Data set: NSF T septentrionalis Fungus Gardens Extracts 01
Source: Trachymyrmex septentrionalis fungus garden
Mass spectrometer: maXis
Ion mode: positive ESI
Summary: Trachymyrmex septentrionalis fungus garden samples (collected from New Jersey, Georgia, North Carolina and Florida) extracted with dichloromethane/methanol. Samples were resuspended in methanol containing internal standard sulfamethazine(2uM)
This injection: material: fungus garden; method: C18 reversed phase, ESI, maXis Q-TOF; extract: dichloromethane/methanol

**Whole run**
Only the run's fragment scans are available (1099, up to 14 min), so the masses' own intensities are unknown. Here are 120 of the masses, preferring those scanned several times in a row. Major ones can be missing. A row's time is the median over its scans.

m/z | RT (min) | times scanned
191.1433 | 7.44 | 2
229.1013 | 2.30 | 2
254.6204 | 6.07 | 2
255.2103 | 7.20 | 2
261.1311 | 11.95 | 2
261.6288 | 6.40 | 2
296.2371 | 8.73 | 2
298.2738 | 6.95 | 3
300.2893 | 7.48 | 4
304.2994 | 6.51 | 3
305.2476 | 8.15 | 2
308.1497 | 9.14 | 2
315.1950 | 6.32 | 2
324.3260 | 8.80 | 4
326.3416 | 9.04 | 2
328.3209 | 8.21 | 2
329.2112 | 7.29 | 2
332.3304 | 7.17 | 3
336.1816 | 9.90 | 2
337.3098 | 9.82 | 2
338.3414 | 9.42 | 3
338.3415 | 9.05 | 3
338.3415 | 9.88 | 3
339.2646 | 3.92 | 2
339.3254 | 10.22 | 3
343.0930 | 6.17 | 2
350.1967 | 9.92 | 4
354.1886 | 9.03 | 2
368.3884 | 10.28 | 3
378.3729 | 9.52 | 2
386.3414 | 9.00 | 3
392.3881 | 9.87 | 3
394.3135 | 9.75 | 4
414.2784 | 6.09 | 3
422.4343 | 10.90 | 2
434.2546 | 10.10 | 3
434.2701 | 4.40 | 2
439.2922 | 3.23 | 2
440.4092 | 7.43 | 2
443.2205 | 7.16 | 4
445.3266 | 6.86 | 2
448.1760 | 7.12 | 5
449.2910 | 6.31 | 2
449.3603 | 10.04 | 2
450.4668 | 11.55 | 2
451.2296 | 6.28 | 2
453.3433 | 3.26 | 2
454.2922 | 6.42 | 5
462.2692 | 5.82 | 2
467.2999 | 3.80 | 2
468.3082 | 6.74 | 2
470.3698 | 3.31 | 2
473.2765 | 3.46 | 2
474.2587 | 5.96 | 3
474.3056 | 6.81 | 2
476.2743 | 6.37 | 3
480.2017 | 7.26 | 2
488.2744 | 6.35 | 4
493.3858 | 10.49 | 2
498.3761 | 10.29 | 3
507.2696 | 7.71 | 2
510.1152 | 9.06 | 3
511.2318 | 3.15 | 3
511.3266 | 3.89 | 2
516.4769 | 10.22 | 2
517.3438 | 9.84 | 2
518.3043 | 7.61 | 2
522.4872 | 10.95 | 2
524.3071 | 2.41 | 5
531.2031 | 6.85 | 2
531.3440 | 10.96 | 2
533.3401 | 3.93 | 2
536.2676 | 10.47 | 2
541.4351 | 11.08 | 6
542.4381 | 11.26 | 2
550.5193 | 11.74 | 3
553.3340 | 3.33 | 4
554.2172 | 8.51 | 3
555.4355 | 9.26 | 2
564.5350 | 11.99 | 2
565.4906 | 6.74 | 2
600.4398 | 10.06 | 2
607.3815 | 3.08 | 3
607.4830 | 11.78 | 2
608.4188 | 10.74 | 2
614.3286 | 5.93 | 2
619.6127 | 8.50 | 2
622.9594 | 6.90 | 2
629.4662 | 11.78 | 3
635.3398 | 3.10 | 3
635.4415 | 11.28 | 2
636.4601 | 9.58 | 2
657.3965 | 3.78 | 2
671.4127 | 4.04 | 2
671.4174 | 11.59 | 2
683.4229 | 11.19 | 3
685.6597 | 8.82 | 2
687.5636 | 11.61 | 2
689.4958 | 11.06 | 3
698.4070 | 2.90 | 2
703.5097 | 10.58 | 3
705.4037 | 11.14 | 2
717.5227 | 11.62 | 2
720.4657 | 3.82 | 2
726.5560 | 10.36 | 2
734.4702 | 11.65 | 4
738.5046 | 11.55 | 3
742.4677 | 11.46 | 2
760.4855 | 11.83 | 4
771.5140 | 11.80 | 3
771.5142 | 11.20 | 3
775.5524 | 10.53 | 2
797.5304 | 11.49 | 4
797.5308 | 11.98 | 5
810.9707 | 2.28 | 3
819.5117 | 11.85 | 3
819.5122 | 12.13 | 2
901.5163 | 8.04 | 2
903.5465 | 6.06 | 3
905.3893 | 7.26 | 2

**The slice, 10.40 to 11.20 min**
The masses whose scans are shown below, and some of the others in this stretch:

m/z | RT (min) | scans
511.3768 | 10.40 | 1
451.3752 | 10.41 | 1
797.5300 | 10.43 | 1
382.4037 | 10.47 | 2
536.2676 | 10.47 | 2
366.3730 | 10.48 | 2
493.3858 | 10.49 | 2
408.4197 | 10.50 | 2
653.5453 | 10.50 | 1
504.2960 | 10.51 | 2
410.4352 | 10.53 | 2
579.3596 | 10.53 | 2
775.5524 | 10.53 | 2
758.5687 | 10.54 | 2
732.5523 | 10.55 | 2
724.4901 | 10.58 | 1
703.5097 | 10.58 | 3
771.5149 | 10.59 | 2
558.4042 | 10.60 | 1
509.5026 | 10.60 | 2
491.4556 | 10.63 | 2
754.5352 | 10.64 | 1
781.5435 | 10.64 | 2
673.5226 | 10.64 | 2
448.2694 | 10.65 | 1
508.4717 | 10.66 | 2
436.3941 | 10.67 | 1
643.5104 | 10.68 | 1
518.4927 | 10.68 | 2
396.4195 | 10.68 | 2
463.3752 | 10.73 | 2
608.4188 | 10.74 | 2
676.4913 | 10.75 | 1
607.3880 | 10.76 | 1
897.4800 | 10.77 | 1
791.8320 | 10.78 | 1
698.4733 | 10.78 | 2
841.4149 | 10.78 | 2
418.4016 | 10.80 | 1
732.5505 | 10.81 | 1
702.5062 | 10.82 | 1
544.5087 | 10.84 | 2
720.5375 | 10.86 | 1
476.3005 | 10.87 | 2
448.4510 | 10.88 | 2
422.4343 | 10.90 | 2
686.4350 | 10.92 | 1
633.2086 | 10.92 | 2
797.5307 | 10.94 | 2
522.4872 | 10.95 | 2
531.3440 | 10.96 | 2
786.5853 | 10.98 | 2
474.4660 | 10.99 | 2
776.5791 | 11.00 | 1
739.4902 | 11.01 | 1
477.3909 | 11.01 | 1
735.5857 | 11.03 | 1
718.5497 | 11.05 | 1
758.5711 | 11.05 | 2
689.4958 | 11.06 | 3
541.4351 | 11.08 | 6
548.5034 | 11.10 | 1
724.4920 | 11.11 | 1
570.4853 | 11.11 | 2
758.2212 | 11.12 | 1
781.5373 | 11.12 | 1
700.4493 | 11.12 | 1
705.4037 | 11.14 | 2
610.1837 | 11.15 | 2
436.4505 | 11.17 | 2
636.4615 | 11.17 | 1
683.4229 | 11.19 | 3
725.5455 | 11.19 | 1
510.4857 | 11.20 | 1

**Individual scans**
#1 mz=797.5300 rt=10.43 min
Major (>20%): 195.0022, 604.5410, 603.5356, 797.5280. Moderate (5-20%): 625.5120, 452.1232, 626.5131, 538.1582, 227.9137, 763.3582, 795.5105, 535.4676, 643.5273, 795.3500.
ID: Ion C42H79NaO10P+, likely [M+Na]+ of C42H79O10P; structure open. Estimated probability 0.98.
Peak formulas, by exact mass: 797.5280 C42H79NaO10P+ (precursor); 603.5356 C39H71O4+; 535.4676 C32H64NaO4+; 195.0022 C3H9NaO6P+

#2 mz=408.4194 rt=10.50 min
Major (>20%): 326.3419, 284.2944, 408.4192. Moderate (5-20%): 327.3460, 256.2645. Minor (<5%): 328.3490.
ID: Ion C27H54NO+, likely [M+H]+ of C27H53NO; structure open. Estimated probability 0.96. Class: Fatty Acyls.
Peak formulas, by exact mass: 408.4192 C27H54NO+ (precursor); 326.3419 C21H44NO+ (loss of C6H10); 284.2944 C18H38NO+

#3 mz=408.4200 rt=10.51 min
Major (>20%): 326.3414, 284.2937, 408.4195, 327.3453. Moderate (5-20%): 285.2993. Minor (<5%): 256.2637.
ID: Ion C27H54NO+, likely [M+H]+ of C27H53NO; structure open. Estimated probability 0.96.
Peak formulas, by exact mass: 408.4195 C27H54NO+ (precursor); 326.3414 C21H44NO+ (loss of C6H10); 284.2937 C18H38NO+

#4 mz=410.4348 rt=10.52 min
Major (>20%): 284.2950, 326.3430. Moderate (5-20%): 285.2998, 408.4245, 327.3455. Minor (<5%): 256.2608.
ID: Ion C27H56NO+, likely [M+H]+ of C27H55NO; structure open. Estimated probability 0.97.
Peak formulas, by exact mass: 326.3430 C21H44NO+ (loss of C6H12); 284.2950 C18H38NO+
Possible structures for C27H55NO [M+H]+ (probability): N-nonyloctadecanamide, CCCCCCCCCCCCCCCCCC(=O)NCCCCCCCCC, p=13%; N-(7-methyloctyl)octadecanamide, CCCCCCCCCCCCCCCCCC(=O)NCCCCCCC(C)C, p=4%; other, p=83%

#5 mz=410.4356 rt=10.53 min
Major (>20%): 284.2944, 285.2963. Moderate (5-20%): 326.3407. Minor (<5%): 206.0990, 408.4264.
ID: Ion C27H56NO+, likely [M+H]+ of C27H55NO; structure open. Estimated probability 0.97.
Peak formulas, by exact mass: 326.3407 C21H44NO+ (loss of C6H12); 284.2944 C18H38NO+
Possible structures for C27H55NO [M+H]+ (probability): N-nonyloctadecanamide, CCCCCCCCCCCCCCCCCC(=O)NCCCCCCCCC, p=14%; N-(7-methyloctyl)octadecanamide, CCCCCCCCCCCCCCCCCC(=O)NCCCCCCC(C)C, p=4%; other, p=82%

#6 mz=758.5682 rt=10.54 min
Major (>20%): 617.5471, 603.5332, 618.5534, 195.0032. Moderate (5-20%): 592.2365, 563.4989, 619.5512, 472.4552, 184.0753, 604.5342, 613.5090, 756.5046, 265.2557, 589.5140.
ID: Ion formula C42H81NO8P+; adduct and structure open. Estimated probability 0.97.
Peak formulas, by exact mass: 617.5471 C40H73O4+; 603.5332 C39H71O4+; 184.0753 C12H10NO+

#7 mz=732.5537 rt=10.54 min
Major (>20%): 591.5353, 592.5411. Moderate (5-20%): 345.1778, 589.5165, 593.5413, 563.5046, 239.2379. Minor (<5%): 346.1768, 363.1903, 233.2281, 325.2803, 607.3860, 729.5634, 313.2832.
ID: Level 3: PE 35:1 | C40H78NO8P | [M+H]+.
Peak formulas, by exact mass: 591.5353 C38H71O4+; 589.5165 C38H69O4+; 563.5046 C36H67O4+

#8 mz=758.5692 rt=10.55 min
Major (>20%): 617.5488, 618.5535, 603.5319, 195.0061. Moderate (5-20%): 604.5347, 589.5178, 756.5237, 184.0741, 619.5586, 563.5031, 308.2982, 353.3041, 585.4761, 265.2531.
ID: Ion formula C42H81NO8P+; adduct and structure open. Estimated probability 0.97. Class: Glycerophospholipids.
Peak formulas, by exact mass: 617.5488 C40H73O4+; 603.5319 C39H71O4+; 589.5178 C38H69O4+; 563.5031 C36H67O4+; 353.3041 C22H41O3+; 265.2531 C18H33O+; 195.0061 C5H8O6P+; 184.0741 C5H15NO4P+

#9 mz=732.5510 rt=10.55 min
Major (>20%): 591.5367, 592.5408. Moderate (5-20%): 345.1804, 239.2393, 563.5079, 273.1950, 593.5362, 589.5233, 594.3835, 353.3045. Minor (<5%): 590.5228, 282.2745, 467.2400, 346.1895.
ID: Fragments are those of a phosphatidylethanolamine. Mass fits PE 35:1, C40H78NO8P, as [M+H]+.
Peak formulas, by exact mass: 591.5367 C38H71O4+; 353.3045 C22H41O3+

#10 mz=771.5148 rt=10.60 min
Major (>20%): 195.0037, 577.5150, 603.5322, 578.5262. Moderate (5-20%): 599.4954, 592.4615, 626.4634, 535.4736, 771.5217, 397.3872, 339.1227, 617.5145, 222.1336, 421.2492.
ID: Ion formula probably C40H77NaO10P+.
Peak formulas, by exact mass: 771.5217 C40H77NaO10P+ (precursor); 617.5145 C39H69O5+; 577.5150 C35H70NaO4+; 535.4736 C34H63O4+; 195.0037 C3H9NaO6P+

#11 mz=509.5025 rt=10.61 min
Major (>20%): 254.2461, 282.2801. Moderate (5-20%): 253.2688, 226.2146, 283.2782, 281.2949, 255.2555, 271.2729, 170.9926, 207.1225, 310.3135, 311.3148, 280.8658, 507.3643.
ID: Ion formula C32H65N2O2+; adduct and structure open. A better scan would help confirm this.

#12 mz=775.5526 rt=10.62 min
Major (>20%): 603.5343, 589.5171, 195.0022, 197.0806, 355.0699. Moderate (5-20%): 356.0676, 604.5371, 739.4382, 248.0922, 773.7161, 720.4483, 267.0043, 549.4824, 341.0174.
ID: Ion formula probably C46H79O7S+. A better scan would help confirm this. Estimated probability 0.73.
Peak formulas, by exact mass: 603.5343 C39H71O4+; 589.5171 C38H69O4+; 197.0806 C10H13O4+

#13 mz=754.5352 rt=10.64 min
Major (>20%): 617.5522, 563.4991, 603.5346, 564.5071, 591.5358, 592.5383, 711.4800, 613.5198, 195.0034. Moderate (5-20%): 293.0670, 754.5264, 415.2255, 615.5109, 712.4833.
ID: Probably PE 35:1, C40H78NO8P, as [M+Na]+. Another ion of the same compound would help confirm this. Estimated probability 0.77.
Peak formulas, by exact mass: 754.5264 C40H78NNaO8P+ (precursor); 591.5358 C38H71O4+; 563.4991 C34H68NaO4+; 415.2255 C21H36O6P+; 195.0034 C3H9NaO6P+

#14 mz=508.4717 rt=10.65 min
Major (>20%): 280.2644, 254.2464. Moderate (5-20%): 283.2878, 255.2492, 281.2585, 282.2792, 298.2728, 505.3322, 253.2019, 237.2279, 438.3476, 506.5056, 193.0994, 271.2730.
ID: Ion formula C32H62NO3+; adduct and structure open. Estimated probability 0.93.
Peak formulas, by exact mass: 298.2728 C18H36NO2+; 282.2792 C18H36NO+; 280.2644 C18H34NO+; 254.2464 C16H32NO+

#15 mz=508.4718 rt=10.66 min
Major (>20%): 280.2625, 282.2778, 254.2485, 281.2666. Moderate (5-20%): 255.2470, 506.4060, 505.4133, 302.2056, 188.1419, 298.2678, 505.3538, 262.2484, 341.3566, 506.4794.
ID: Ion C32H62NO3+, likely [M+H]+ of C32H61NO3; structure open. Estimated probability 0.91.
Peak formulas, by exact mass: 282.2778 C18H36NO+; 280.2625 C18H34NO+; 254.2485 C16H32NO+

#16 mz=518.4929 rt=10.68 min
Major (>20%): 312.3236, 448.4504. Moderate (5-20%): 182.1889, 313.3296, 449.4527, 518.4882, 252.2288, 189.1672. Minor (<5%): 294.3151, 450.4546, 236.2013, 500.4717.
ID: Ion formula probably C34H64NO2+. A better scan would help confirm this.

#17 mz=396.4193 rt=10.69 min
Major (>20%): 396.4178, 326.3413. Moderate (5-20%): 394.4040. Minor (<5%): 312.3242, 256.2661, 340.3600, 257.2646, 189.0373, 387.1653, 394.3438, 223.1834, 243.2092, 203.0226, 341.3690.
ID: Ion formula probably C26H54NO+. A better scan would help confirm this.

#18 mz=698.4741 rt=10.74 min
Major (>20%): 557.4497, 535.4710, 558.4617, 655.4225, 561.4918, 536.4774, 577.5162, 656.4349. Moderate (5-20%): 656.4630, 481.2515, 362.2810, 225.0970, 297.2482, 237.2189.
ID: Ion formula probably C38H69NO8P+.
Peak formulas, by exact mass: 656.4630 C36H67NO7P+ (loss of C2H2O); 655.4225 C35H62NO8P+•; 577.5162 C37H69O4+; 558.4617 C32H65NO4P+; 535.4710 C34H63O4+; 362.2810 C19H41NO3P+

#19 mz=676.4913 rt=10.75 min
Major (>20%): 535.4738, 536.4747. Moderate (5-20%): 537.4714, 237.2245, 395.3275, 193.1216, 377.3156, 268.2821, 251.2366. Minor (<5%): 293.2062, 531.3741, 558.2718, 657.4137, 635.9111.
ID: Fragments are those of a phosphatidylethanolamine. Mass fits PE 31:1, C36H70NO8P, as [M+H]+.
Peak formulas, by exact mass: 535.4738 C34H63O4+; 395.3275 C21H48O4P+; 251.2366 C17H31O+; 193.1216 C12H17O2+

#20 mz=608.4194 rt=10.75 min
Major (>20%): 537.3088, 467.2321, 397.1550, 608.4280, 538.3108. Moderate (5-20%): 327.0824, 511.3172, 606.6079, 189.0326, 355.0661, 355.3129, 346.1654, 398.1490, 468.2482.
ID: Ion formula probably C36H60NNaO3P+. Another ion of the same compound would help confirm this. Some main peaks are unassigned, so the spectrum may be mixed.

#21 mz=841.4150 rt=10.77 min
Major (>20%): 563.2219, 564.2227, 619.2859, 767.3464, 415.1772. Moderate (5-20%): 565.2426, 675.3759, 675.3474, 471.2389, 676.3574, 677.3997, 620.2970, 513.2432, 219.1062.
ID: Ion formula probably C49H61O12+. A better scan would help confirm this.

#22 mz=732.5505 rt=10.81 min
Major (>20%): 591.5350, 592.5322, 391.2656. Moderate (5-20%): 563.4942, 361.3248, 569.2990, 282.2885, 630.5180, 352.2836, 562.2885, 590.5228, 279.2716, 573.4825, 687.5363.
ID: PE 35:1, C40H78NO8P, [M+H]+; phosphatidylethanolamine by its class-specific fragments.
Peak formulas, by exact mass: 592.5322 C37H70NO4+; 591.5350 C38H71O4+; 352.2836 C21H38NO3+

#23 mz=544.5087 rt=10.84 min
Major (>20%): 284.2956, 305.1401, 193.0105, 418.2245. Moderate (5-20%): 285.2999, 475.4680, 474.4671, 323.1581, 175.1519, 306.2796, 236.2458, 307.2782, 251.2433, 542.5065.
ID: Ion formula probably C36H66NO2+. Some main peaks are unassigned, so the spectrum may be mixed.

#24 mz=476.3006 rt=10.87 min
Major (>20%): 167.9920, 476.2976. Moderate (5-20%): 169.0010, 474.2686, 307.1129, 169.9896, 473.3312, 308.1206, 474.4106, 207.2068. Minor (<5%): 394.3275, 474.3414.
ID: Candidate ion formulas, none certain: C27H42NO6+, score 0.16.

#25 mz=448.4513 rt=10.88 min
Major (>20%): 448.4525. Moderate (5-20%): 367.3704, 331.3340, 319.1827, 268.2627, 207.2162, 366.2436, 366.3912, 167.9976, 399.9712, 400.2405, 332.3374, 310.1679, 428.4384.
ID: Ion formula probably C30H58NO+. A better scan would help confirm this.

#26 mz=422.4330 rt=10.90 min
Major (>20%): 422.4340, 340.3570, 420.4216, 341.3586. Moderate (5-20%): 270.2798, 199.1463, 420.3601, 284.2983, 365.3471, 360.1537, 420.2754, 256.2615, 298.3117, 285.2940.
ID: Ion formula probably C28H56NO+. A better scan would help confirm this.

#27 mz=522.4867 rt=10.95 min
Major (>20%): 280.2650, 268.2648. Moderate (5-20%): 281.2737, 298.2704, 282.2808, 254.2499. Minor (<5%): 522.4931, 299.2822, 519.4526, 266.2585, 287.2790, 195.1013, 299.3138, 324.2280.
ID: Ion formula probably C33H64NO3+. A better scan would help confirm this.

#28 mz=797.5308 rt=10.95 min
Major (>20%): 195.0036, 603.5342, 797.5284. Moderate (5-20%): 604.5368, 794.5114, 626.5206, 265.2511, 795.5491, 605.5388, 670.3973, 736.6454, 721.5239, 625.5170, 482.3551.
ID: Ion C42H79NaO10P+, likely [M+Na]+ of C42H79O10P; structure open. Estimated probability 0.83.
Peak formulas, by exact mass: 797.5284 C42H79NaO10P+ (precursor); 195.0036 C3H9NaO6P+

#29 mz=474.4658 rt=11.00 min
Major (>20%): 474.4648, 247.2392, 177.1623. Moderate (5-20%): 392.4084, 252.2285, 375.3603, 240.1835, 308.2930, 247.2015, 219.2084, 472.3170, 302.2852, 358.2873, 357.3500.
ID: Ion formula probably C32H60NO+. A better scan would help confirm this.

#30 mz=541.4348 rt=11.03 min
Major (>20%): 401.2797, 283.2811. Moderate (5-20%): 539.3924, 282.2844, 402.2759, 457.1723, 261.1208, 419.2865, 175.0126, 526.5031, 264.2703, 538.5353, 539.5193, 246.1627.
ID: Ion formula probably C30H63NaO4P+. A better scan would help confirm this. Estimated probability 0.69.
Peak formulas, by exact mass: 401.2797 C20H43NaO4P+; 175.0126 C4H9NaO4P+

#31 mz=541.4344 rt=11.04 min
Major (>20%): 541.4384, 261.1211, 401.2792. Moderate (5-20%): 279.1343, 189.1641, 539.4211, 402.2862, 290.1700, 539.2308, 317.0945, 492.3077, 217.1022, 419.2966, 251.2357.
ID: Ion formula probably C30H63NaO4P+. Estimated probability 0.60.
Peak formulas, by exact mass: 541.4384 C30H63NaO4P+ (precursor); 401.2792 C20H43NaO4P+; 261.1211 C10H23NaO4P+; 251.2357 C17H31O+; 189.1641 C14H21+

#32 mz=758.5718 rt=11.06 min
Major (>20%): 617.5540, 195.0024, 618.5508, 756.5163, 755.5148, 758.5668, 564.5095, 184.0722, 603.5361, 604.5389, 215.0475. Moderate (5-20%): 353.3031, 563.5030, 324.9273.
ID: Ion formula C42H81NO8P+; adduct and structure open. A better scan would help confirm this.

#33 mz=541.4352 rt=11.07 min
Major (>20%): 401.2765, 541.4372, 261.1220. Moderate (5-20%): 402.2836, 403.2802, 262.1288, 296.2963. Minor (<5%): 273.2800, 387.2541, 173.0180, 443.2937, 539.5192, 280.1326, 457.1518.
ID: Ion formula probably C30H63NaO4P+. A better scan would help confirm this.

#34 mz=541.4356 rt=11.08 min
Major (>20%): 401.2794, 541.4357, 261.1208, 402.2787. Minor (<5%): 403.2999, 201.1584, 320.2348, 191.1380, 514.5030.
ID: Ion formula probably C30H63NaO4P+. A better scan would help confirm this. Estimated probability 0.69.
Peak formulas, by exact mass: 541.4357 C30H63NaO4P+ (precursor); 401.2794 C20H43NaO4P+

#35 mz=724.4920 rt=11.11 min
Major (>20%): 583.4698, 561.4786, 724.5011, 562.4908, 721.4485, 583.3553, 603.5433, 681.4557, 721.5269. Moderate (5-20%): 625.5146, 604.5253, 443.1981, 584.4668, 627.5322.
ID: [M+H]+ of PE 35:5, C40H70NO8P (rule-based lipid annotation).

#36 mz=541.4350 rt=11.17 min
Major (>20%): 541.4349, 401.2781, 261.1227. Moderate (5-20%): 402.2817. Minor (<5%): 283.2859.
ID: Ion formula probably C30H63NaO4P+. A better scan would help confirm this. Estimated probability 0.69.
Peak formulas, by exact mass: 541.4349 C30H63NaO4P+ (precursor); 401.2781 C20H43NaO4P+; 261.1227 C10H23NaO4P+

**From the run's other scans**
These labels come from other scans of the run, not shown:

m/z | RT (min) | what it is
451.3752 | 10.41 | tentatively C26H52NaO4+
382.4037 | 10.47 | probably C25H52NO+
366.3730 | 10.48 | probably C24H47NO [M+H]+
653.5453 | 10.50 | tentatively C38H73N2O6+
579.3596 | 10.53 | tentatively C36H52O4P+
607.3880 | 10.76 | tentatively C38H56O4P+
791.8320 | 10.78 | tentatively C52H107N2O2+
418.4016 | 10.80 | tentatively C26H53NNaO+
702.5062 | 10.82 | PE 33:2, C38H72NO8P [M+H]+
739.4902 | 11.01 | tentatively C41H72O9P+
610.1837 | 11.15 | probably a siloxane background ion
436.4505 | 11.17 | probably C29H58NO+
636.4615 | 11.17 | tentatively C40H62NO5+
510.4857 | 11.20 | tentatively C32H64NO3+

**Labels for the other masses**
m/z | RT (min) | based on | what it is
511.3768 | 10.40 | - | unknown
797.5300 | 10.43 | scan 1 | probably C42H79O10P [M+Na]+
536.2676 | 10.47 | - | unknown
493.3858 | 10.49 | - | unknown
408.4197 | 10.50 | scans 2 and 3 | probably C27H53NO [M+H]+
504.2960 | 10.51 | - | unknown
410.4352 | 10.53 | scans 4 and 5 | probably C27H55NO [M+H]+
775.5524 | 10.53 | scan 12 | tentatively C46H79O7S+
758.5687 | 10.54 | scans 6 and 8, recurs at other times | C42H81NO8P+ (perhaps background, or a peak's tail)
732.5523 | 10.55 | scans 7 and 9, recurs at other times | PE 35:1, C40H78NO8P [M+H]+ (perhaps background, or a peak's tail)
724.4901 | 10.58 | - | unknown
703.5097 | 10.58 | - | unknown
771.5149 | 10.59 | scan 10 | tentatively C40H77NaO10P+
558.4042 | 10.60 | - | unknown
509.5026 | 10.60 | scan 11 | probably C32H65N2O2+
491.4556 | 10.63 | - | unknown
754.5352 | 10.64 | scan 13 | likely PE 35:1, C40H78NO8P [M+Na]+
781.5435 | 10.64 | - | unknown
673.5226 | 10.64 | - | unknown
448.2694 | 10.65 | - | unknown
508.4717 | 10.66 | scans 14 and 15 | probably C32H61NO3 [M+H]+
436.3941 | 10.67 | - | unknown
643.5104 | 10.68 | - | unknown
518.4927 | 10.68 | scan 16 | tentatively C34H64NO2+
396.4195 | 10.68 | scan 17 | tentatively C26H54NO+
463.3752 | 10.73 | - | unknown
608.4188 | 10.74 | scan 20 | tentatively C36H60NNaO3P+ (the spectrum may be mixed)
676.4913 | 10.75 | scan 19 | PE 31:1, C36H70NO8P [M+H]+
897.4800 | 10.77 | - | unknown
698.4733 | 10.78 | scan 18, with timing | tentatively C38H69NO8P+, though it may just be [M+Na]+ of the molecule that gives 676.4913 (PE 31:1)
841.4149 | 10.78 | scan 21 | tentatively C49H61O12+
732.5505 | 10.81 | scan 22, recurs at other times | PE 35:1, C40H78NO8P [M+H]+ (perhaps background, or a peak's tail)
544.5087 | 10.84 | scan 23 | tentatively C36H66NO2+ (the spectrum may be mixed)
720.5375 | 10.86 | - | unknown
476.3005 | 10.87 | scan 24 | unknown
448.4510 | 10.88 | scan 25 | tentatively C30H58NO+
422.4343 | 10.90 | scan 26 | tentatively C28H56NO+
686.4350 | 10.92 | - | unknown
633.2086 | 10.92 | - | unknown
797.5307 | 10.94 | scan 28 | probably C42H79O10P [M+Na]+
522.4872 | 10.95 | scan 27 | tentatively C33H64NO3+
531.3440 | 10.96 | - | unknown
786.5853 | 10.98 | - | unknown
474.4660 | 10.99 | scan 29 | tentatively C32H60NO+
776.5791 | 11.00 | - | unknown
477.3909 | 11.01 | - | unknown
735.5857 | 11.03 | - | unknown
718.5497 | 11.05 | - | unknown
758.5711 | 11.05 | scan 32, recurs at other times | probably C42H81NO8P+ (perhaps background, or a peak's tail)
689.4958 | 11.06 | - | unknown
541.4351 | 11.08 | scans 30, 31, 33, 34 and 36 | tentatively C30H63NaO4P+
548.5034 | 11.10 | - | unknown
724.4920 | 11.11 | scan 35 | PE 35:5, C40H70NO8P [M+H]+
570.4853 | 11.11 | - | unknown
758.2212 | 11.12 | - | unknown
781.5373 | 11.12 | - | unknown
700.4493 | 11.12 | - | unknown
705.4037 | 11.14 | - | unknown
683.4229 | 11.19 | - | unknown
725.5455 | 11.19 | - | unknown